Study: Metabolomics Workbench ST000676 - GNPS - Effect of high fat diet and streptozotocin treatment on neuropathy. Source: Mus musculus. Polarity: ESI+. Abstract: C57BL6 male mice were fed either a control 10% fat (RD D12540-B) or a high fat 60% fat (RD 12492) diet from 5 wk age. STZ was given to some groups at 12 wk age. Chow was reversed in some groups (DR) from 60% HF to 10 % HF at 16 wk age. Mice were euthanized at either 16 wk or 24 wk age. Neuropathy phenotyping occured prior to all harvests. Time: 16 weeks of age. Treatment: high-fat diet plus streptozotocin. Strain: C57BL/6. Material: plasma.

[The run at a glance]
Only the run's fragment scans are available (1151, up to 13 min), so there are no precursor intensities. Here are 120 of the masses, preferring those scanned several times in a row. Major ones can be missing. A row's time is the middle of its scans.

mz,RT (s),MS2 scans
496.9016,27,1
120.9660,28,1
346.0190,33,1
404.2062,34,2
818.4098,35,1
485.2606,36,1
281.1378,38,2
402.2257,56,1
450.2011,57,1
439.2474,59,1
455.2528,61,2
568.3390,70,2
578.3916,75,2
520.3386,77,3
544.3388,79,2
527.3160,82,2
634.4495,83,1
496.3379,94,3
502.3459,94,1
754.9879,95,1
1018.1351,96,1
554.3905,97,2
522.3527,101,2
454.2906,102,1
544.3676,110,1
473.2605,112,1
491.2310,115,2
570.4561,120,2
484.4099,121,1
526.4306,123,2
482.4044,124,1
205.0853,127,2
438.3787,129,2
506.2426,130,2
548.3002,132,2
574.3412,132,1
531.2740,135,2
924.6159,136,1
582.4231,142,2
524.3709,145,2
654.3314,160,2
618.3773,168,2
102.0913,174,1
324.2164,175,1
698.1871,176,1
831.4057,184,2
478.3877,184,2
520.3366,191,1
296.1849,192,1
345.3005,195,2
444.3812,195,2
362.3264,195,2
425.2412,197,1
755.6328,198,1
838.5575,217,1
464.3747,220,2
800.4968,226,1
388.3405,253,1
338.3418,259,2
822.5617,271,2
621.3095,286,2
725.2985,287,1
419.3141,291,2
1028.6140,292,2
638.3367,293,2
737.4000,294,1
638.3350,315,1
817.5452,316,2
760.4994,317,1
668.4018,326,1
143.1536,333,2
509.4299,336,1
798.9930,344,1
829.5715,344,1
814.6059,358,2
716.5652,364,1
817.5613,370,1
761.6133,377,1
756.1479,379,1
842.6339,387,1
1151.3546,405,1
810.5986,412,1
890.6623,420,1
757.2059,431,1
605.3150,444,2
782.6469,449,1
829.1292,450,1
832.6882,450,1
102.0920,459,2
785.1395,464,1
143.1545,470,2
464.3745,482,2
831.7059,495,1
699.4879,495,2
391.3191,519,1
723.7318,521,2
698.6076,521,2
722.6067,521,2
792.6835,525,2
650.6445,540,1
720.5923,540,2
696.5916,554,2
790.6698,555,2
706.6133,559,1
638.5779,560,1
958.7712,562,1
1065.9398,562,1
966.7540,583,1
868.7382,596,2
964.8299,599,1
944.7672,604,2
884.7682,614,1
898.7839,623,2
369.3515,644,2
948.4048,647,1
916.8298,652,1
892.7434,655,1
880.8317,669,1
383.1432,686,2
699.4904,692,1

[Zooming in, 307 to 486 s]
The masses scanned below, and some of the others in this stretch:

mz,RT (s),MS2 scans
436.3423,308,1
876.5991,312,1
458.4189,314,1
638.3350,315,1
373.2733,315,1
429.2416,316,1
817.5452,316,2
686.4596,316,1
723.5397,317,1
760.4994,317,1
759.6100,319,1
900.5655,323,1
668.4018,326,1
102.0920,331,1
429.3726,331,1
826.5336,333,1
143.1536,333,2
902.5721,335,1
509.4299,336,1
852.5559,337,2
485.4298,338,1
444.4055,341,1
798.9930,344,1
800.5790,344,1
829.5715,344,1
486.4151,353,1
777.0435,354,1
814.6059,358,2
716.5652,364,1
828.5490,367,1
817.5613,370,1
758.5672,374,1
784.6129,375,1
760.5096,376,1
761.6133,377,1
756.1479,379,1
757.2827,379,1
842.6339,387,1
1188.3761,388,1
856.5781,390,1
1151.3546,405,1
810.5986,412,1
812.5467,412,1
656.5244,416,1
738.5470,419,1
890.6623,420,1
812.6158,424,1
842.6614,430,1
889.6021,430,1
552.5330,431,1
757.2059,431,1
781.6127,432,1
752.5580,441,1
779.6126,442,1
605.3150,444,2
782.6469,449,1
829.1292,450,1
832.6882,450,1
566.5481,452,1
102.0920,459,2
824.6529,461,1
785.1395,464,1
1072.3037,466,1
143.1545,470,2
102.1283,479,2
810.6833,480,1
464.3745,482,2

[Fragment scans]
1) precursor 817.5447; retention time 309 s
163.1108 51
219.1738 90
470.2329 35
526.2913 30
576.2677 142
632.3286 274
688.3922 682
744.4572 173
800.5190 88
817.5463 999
Losses from the precursor: NH3 to 800.5190. Tentative composition C48H73N4O7+. This scan alone may not settle the call. Confidence 0.69.

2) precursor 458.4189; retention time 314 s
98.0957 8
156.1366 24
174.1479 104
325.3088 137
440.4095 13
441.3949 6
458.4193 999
Tentative composition C27H56NO4+. This scan alone may not settle the call. Confidence 0.69.

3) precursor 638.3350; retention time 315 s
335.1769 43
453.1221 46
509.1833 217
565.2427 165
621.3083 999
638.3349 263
Losses from the precursor: NH3 to 621.3083. Tentative composition C33H54NO7P2+. Confidence 0.59.
Chance of each structure for C33H50O7P2 [M+NH4]+: CC(C)(C)c1ccc(OP2OCC3(CO2)COP(=O)(Oc2ccc(C(C)(C)C)cc2C(C)(C)C)OC3)c(C(C)(C)C)c1, p=0.39; none of these, p=0.61

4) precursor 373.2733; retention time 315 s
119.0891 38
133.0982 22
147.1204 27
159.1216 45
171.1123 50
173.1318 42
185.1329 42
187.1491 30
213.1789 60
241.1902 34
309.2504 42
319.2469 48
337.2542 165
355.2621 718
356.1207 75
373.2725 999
Losses from the precursor: H2O to 355.2621, 2 H2O to 337.2542. Ion C24H37O3+, likely [M+H]+ of C24H36O3; structure open. Confidence 0.79.

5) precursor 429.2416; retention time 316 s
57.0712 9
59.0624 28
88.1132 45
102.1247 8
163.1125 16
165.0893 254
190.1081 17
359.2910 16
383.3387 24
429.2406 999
Fragments with one fitting formula: 163.1125 C11H15O+, 88.1132 C5H14N+. No confident formula. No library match.

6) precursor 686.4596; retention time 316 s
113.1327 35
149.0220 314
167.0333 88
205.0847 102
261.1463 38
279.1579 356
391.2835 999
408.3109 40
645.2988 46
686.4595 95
Tentative composition C40H64NO8+. Another ion of the same compound would help confirm this. Confidence 0.77.

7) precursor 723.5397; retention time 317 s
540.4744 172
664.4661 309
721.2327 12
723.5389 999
Ion C39H77N2NaO6P+, likely [M+Na]+ of C39H77N2O6P; structure open. Confidence 0.97. Class: Sphingolipids.

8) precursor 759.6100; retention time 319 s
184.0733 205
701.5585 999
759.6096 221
Tentative composition C44H85N2NaO4P+. This scan alone may not settle the call. Confidence 0.71.

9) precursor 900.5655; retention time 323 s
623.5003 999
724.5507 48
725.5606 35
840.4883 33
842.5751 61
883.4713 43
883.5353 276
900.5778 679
Ion C47H83NO13P+, likely [M+NH4]+ of C47H79O13P; structure open. Confidence 0.96.

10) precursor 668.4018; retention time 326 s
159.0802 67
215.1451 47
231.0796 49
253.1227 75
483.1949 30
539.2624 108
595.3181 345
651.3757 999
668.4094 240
Losses from the precursor: NH3 to 651.3757. Ranked ion formulas (unconfirmed): C41H54N3O5+, score 0.16. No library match.

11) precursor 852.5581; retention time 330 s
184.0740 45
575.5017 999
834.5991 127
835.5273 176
Level 3: PI 34:2 | C43H79O13P | [M+NH4]+.

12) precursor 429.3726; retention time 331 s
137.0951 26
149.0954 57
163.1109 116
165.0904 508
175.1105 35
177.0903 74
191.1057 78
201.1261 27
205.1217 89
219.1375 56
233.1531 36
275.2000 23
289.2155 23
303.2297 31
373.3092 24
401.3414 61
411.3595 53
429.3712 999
The ion is C29H49O2+. Confidence 0.99.

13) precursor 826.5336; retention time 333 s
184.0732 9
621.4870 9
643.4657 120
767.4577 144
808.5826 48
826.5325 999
Ion C46H78NNaO8P+, likely [M+Na]+ of C46H78NO8P; structure open. Confidence 0.99.

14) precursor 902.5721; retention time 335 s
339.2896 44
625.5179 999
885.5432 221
Lipid: PI 38:5 (C47H81O13P, [M+NH4]+). Only the total of carbons and double bonds is known.

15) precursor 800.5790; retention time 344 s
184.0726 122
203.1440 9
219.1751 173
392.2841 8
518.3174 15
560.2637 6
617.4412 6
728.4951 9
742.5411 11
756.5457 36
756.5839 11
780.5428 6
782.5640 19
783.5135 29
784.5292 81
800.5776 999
A weak lead: PC 36:3;O, C44H82NO9P, [M+H]+. Confidence 0.52.

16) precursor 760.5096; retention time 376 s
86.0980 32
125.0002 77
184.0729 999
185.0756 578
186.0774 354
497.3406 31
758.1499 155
[M+H]+ of PS 34:2, C40H74NO10P. Confidence 0.93.

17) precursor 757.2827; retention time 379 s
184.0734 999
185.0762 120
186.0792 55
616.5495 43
Ranked ion formulas (unconfirmed): C28H50N2NaO20+, score 0.15. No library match.

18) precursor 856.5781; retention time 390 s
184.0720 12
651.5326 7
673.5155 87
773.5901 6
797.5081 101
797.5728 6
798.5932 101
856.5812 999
Ion C48H84NNaO8P+, likely [M+Na]+ of C48H84NO8P; structure open. Confidence 0.91.

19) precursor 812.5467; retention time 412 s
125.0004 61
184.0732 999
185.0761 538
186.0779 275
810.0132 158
Ion C44H79NO10P+, likely [M+H]+ of C44H78NO10P; structure open. Confidence 0.78.

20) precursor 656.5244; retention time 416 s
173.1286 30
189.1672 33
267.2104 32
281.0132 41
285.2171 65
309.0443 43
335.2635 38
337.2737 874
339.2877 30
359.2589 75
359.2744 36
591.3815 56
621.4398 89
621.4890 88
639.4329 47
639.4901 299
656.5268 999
The ion is C41H70NO5+. Confidence 1.00.

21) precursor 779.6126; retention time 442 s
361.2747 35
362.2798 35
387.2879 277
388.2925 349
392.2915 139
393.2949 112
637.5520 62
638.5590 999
Tentative composition C48H84NaO6+. Another ion of the same compound would help confirm this. Confidence 0.66.

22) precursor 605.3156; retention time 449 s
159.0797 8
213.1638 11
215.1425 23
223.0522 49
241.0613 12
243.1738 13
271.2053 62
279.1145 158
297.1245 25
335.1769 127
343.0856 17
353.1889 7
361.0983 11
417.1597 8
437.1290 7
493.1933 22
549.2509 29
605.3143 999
Bis (2,4-di-tert-butylphenyl) pentaerythritol diphosphite, C33H50O6P2, [M+H]+, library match (level 2). SMILES CC(C)(C)c1ccc(OP2OCC3(CO2)COP(Oc2ccc(C(C)(C)C)cc2C(C)(C)C)OC3)c(C(C)(C)C)c1

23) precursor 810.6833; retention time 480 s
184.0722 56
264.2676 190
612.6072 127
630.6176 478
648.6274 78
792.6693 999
Losses from the precursor: C6H12O6 to 630.6176. A weak lead: HexCer 42:2;O2, C48H91NO8, [M+H]+. Confidence 0.55.

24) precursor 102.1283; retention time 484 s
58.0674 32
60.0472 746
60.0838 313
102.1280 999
Tentative composition C6H16N+.

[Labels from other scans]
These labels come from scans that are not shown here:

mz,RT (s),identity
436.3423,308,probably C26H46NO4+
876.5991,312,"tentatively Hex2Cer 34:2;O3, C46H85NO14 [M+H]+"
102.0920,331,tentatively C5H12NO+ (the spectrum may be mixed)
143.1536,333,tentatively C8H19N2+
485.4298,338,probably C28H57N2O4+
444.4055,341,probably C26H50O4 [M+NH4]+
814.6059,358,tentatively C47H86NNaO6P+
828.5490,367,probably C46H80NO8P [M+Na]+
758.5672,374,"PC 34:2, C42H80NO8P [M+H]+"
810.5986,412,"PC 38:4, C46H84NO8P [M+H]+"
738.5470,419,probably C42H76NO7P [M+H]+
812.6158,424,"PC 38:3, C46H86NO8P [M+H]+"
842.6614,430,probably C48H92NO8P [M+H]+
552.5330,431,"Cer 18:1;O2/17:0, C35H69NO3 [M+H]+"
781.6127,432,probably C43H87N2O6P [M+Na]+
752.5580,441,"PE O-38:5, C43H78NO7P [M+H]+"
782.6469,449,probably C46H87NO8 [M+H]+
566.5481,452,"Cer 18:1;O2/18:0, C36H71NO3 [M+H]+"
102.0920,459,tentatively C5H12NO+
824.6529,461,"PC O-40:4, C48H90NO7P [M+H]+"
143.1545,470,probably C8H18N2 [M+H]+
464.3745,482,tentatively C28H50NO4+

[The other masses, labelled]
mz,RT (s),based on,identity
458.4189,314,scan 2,tentatively C27H56NO4+
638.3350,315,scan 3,tentatively C33H54NO7P2+
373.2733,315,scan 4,probably C24H36O3 [M+H]+
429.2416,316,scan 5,unknown
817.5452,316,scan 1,tentatively C48H73N4O7+
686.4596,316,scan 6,tentatively C40H64NO8+
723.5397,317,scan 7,probably C39H77N2O6P [M+Na]+
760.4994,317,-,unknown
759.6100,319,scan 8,tentatively C44H85N2NaO4P+
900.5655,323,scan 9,probably C47H79O13P [M+NH4]+
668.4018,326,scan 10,unknown
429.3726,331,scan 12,C29H49O2+
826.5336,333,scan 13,probably C46H78NO8P [M+Na]+
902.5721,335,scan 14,"PI 38:5, C47H81O13P [M+NH4]+"
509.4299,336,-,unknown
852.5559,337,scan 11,"PI 34:2, C43H79O13P [M+NH4]+"
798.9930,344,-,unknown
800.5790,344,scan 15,"tentatively PC 36:3;O, C44H82NO9P [M+H]+"
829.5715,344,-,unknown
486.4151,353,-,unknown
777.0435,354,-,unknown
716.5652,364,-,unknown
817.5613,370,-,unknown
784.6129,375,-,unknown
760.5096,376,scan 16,"PS 34:2, C40H74NO10P [M+H]+"
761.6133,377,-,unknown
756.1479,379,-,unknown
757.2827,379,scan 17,unknown
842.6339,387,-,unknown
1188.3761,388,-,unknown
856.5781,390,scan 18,probably C48H84NO8P [M+Na]+
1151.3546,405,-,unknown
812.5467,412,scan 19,probably C44H78NO10P [M+H]+
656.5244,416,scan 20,C41H70NO5+
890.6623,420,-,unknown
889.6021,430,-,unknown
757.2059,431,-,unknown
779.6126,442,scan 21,tentatively C48H84NaO6+
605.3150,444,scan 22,"putatively Bis (2,4-di-tert-butylphenyl) pentaerythritol diphosphite, C33H50O6P2 [M+H]+, usually a lab contaminant"
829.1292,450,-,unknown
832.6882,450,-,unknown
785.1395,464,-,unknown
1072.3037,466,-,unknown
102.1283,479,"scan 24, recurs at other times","tentatively C6H16N+ (perhaps background, or a peak's tail)"
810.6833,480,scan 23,"tentatively HexCer 42:2;O2, C48H91NO8 [M+H]+"